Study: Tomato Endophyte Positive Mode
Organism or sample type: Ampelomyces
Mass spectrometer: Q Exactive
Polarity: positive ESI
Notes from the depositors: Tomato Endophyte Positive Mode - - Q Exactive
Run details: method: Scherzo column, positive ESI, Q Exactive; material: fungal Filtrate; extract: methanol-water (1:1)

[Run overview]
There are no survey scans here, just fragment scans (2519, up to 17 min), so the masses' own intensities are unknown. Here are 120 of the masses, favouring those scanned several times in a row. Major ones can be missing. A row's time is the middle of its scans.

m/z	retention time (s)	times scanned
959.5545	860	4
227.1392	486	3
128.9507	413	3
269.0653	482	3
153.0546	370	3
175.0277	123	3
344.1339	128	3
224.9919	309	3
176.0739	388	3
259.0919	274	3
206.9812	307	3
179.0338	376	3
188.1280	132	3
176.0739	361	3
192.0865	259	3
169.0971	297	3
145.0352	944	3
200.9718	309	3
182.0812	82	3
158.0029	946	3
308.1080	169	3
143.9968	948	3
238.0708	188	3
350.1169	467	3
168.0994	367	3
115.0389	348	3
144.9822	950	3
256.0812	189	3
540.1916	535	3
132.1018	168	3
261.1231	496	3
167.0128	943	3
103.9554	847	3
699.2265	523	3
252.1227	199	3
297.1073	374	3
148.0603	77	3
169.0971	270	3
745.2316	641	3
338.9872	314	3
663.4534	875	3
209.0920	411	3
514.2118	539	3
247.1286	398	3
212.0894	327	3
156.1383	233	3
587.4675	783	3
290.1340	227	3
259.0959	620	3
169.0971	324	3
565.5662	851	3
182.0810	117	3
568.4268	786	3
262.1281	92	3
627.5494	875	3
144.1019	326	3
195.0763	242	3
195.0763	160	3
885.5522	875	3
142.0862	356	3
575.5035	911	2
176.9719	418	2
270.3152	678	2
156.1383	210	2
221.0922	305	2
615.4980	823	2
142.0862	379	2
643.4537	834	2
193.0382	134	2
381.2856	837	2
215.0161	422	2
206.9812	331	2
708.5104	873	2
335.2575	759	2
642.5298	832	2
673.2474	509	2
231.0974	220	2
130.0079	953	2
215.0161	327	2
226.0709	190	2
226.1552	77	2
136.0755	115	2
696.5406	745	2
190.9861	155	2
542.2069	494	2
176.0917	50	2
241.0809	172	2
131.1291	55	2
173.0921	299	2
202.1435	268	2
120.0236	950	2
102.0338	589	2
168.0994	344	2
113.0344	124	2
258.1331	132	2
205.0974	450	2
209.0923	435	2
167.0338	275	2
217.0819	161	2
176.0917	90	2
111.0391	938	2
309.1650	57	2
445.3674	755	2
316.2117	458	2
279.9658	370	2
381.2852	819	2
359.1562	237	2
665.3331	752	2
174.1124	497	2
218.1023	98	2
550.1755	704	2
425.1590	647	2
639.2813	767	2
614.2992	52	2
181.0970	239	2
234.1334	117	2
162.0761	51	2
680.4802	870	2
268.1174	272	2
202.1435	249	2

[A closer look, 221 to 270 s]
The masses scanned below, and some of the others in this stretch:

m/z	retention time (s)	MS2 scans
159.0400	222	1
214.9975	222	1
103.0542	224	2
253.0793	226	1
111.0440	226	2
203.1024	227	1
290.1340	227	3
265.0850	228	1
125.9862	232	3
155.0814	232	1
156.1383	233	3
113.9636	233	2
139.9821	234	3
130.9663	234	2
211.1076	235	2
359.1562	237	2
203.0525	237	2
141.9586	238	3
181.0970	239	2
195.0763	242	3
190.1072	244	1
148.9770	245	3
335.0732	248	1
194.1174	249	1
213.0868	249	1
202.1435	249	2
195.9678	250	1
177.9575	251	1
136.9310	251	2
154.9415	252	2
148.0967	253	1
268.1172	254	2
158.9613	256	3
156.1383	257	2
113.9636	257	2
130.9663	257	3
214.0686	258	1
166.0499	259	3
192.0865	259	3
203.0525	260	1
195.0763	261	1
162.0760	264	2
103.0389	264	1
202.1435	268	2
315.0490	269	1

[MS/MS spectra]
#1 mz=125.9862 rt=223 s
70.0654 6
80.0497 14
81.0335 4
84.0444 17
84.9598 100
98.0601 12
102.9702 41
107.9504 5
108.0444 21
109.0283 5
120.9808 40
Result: Likely calcium adduct ion: CaC3H4NO2+. Estimated probability 0.65.

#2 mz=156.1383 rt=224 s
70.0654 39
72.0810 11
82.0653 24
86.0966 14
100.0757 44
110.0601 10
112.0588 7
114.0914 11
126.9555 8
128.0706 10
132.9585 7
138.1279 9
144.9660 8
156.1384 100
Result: Composition C9H18NO+; not identified further. Estimated probability 0.99.

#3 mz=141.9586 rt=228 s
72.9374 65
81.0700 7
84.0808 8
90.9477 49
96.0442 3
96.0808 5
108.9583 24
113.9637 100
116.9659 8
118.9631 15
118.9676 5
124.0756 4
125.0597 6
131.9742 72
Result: Reads as inorganic or metal-containing ion. Estimated probability 0.80.

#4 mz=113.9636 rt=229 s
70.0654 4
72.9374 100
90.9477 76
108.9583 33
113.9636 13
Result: Likely iron adduct ion: FeC2H4NO+. Estimated probability 0.97.

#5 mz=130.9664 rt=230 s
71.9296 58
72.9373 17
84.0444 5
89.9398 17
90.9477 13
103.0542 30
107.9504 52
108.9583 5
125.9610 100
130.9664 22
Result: Reads as inorganic or metal-containing ion. Estimated probability 0.80.

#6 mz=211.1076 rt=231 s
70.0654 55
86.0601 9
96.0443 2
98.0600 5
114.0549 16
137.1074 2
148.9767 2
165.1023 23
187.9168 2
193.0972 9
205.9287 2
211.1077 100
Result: Precursor loses H2O to 193.0972, CH2O2 to 165.1023. [M+H]+ of C10H14N2O3; a weak lead is Cyclic-Pro-hyp, O=C1C2CC(O)CN2C(=O)C2CCCN12 or something close to it. Estimated probability 0.52. Class: Carboxylic acids and derivatives.

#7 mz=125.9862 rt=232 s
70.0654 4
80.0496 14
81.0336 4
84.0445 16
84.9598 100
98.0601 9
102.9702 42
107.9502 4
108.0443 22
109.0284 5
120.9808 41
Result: Likely calcium adduct ion: CaC3H4NO2+. Estimated probability 0.65.

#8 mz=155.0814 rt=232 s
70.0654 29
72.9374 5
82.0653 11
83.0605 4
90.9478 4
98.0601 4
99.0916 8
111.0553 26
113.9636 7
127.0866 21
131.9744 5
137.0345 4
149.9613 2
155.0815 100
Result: Precursor loses CO to 127.0866. [M+H]+ of C7H10N2O2; a weak lead is Cyclo-prolylglycine, O=C1NCC(=O)N2CCCC12 or something close to it. Estimated probability 0.55.
Possible structures for C7H10N2O2 [M+H]+ (probability): Cyclo-prolylglycine, O=C1NCC(=O)N2CCCC12 0.25; 3-propylidenepiperazine-2,5-dione, CCC=C1NC(=O)CNC1=O 0.07; 3-propan-2-ylidenepiperazine-2,5-dione, CC(C)=C1NC(=O)CNC1=O 0.03; other 0.65

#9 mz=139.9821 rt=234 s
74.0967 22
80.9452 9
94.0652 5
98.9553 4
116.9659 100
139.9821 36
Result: Reads as inorganic or metal-containing ion. This scan alone may not settle the call. Estimated probability 0.78.

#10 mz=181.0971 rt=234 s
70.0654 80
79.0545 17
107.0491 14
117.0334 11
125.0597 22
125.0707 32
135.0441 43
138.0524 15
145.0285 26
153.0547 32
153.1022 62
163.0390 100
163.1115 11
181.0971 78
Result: Precursor loses CO to 153.1022. Composition C9H13N2O2+; not identified further. Estimated probability 0.98.

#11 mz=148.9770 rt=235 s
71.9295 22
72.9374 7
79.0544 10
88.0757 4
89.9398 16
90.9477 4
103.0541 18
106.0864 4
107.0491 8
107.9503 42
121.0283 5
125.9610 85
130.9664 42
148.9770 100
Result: Likely iron adduct ion: FeC2H7NO3+. Estimated probability 0.97.

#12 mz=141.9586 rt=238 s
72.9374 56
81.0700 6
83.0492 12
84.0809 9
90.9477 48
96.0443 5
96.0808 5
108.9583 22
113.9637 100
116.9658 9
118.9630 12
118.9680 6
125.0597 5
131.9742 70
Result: Reads as inorganic or metal-containing ion. Estimated probability 0.80.

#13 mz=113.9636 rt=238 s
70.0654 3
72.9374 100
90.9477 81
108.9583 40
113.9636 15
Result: Likely iron adduct ion: FeC2H4NO+. Estimated probability 0.97.

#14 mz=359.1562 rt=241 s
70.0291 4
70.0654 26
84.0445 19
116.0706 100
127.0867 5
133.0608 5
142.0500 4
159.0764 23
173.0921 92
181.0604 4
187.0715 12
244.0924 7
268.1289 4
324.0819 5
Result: Ion C14H23N4O7+, likely [M+H]+ of C14H22N4O7; structure open. Estimated probability 0.99.

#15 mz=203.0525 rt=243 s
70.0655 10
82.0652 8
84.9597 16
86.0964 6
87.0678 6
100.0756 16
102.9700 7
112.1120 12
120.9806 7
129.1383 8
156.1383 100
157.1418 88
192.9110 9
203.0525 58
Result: Best ion formula, uncertain: C6H12NaO6+. Some main peaks are unassigned, so the spectrum may be mixed.

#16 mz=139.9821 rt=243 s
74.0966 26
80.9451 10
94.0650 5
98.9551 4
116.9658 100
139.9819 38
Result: Reads as inorganic or metal-containing ion. This scan alone may not settle the call. Estimated probability 0.78.

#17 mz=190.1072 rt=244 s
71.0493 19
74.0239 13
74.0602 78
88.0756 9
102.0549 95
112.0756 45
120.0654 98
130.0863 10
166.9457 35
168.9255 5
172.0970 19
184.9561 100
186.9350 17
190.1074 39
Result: Precursor loses H2O to 172.0970. Composition C8H16NO4+; not identified further. Estimated probability 1.00. Class: Carboxylic acids and derivatives.

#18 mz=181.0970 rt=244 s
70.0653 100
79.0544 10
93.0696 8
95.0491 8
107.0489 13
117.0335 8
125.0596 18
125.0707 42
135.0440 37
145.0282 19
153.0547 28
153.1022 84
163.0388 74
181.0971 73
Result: Composition C9H13N2O2+; not identified further. Estimated probability 0.98.

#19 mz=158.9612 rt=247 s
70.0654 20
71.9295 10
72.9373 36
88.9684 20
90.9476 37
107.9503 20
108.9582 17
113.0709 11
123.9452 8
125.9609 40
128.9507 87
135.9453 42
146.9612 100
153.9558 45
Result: Reads as inorganic or metal-containing ion. Estimated probability 0.80.

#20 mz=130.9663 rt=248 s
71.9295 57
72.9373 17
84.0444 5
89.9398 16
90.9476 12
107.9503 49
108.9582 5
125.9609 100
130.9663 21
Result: Reads as inorganic or metal-containing ion. Estimated probability 0.80.

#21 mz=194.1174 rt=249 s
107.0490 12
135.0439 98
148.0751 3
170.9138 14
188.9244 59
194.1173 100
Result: Precursor loses C3H9N to 135.0439. [M]+ of C11H16NO2; best candidate, uncertain: (4-carboxyphenyl)methyl-trimethylazanium, C[N+](C)(C)Cc1ccc(C(=O)O)cc1. Estimated probability 0.53.
Possible structures for C11H16NO2 [M]+ (probability): (4-carboxyphenyl)methyl-trimethylazanium, C[N+](C)(C)Cc1ccc(C(=O)O)cc1 0.53; (3-carboxyphenyl)methyl-trimethylazanium, C[N+](C)(C)Cc1cccc(C(=O)O)c1 0.03; other 0.44

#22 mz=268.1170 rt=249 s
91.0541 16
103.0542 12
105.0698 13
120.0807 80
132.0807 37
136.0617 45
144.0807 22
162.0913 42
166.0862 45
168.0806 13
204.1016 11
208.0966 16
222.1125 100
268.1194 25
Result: Ion C13H18NO5+, likely [M+H]+ of C13H17NO5; structure open. Estimated probability 0.95. Class: Carboxylic acids and derivatives.

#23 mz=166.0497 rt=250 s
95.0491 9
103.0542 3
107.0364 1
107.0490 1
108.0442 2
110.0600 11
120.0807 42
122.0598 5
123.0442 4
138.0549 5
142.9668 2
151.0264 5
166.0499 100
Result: Precursor loses CO to 138.0549, CO2 to 122.0598. Ion C8H8NO3+, likely [M+H]+ of C8H7NO3; structure open.

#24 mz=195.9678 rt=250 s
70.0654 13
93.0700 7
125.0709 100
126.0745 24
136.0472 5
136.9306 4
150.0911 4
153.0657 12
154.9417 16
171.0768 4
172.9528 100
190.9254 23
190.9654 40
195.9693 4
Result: Reads as inorganic or metal-containing ion. This scan alone may not settle the call. Estimated probability 0.78.

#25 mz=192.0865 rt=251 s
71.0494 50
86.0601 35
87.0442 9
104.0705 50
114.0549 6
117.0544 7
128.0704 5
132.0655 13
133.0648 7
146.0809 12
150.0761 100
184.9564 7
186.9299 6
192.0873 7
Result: Ion C7H14NO5+, likely [M+H]+ of C7H13NO5; structure open. Estimated probability 0.99.
Possible structures for C7H13NO5 [M+H]+ (probability): CC(=O)N(O)CCCC(O)C(=O)O (in silico) 0.12; other 0.88

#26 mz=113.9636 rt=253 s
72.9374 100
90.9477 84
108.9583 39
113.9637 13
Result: Likely iron adduct ion: FeC2H4NO+. Estimated probability 0.97.

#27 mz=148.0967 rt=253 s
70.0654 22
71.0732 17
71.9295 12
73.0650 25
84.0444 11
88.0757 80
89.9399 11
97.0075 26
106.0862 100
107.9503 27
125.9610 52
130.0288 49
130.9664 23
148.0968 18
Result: Composition C6H14NO3+; not identified further. Estimated probability 0.98. Class: Carboxylic acids and derivatives.

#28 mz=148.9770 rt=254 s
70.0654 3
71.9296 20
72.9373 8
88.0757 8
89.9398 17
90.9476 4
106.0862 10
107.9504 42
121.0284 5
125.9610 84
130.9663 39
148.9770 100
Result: Likely iron adduct ion: FeC2H7NO3+. Estimated probability 0.97.

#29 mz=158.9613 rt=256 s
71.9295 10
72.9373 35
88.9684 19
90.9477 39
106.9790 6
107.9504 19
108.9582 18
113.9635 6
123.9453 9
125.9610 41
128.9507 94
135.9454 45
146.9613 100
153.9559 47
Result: Reads as salt cluster ion. Estimated probability 0.80.

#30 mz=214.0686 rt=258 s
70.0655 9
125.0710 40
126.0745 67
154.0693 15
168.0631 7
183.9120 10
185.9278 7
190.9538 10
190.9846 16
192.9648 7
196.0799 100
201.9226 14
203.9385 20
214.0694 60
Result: Elutes with scan 25, and together they fit one molecule, C7H13NO5, as [M+H]+ there and [M+Na]+ here. That would make the ion C7H13NNaO5+.

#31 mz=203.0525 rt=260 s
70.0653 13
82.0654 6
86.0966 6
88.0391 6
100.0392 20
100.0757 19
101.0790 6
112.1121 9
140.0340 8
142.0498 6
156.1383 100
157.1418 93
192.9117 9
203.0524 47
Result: Small ions: 100.0392 C4H6NO2+, 82.0654 C5H8N+. No confident formula. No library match.

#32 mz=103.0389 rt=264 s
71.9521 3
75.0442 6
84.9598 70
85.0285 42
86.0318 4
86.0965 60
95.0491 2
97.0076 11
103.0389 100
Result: Precursor loses H2O to 85.0285. Small ions: 85.0285 C4H5O2+, 75.0442 C3H7O2+. No confident formula. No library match.

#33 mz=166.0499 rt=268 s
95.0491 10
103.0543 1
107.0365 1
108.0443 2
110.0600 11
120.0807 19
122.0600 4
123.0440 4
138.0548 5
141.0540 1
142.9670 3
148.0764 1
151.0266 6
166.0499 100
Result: Precursor loses CO to 138.0548, HNCO to 123.0440, CO2 to 122.0600. Ion C8H8NO3+, likely [M+H]+ of C8H7NO3; structure open. Estimated probability 0.88.
Possible structures for C8H7NO3 [M+H]+ (probability): Coixol, COc1ccc2nc(O)oc2c1 0.46; 5-methoxy-3H-1,3-benzoxazol-2-one, COc1ccc2oc(=O)[nH]c2c1 0.11; other 0.43

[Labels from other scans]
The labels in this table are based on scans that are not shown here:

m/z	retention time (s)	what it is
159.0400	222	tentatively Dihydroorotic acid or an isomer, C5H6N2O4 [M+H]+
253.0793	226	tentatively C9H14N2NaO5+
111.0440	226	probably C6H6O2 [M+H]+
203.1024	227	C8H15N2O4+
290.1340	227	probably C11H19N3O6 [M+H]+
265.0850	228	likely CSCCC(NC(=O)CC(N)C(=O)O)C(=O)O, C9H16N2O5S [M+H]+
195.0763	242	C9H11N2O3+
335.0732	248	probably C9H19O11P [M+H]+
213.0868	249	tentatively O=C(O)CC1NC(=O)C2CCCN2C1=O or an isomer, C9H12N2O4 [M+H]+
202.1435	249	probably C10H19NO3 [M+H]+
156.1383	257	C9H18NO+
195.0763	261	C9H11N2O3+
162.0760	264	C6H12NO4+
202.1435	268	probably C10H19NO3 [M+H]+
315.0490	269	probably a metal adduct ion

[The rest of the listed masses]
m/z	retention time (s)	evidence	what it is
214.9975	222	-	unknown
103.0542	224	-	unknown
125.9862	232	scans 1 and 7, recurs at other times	probably a calcium adduct ion (perhaps background, or a peak's tail)
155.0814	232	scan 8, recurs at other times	tentatively Cyclo-prolylglycine or an isomer, C7H10N2O2 [M+H]+ (perhaps background, or a peak's tail)
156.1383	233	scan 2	C9H18NO+
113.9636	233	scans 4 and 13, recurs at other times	probably an iron adduct ion (perhaps background, or a peak's tail)
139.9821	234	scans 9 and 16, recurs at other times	probably an inorganic or metal-containing ion (perhaps background, or a peak's tail)
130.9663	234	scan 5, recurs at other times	probably an inorganic or metal-containing ion (perhaps background, or a peak's tail)
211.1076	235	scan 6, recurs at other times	tentatively Cyclic-Pro-hyp or an isomer, C10H14N2O3 [M+H]+ (perhaps background, or a peak's tail)
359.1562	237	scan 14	probably C14H22N4O7 [M+H]+
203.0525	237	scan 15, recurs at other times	tentatively C6H12NaO6+ (the spectrum may be mixed) (perhaps background, or a peak's tail)
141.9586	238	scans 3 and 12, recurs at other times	probably an inorganic or metal-containing ion (perhaps background, or a peak's tail)
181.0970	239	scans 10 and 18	C9H13N2O2+
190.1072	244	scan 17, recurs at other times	C8H16NO4+ (perhaps background, or a peak's tail)
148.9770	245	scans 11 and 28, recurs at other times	probably an iron adduct ion (perhaps background, or a peak's tail)
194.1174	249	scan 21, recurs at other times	tentatively (4-carboxyphenyl)methyl-trimethylazanium, C11H16NO2 [M]+, usually a lab contaminant (perhaps background, or a peak's tail)
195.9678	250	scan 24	probably an inorganic or metal-containing ion
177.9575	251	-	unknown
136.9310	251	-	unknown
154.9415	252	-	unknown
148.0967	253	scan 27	C6H14NO3+
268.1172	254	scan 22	probably C13H17NO5 [M+H]+
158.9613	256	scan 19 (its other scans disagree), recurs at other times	probably an inorganic or metal-containing ion (perhaps background, or a peak's tail)
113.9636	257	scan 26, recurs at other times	probably an iron adduct ion (perhaps background, or a peak's tail)
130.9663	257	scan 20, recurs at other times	probably an inorganic or metal-containing ion (perhaps background, or a peak's tail)
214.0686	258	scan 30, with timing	probably [M+Na]+ of the molecule that gives 192.0865 (C7H13NO5)
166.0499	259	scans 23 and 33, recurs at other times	probably C8H7NO3 [M+H]+ (perhaps background, or a peak's tail)
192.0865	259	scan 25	probably C7H13NO5 [M+H]+
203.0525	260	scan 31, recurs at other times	unknown (perhaps background, or a peak's tail)
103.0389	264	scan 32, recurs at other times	unknown (perhaps background, or a peak's tail)

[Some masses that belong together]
- At 259 s, 2 masses probably come from one molecule, C7H13NO5: 192.0865 [M+H]+ and 214.0686 [M+Na]+.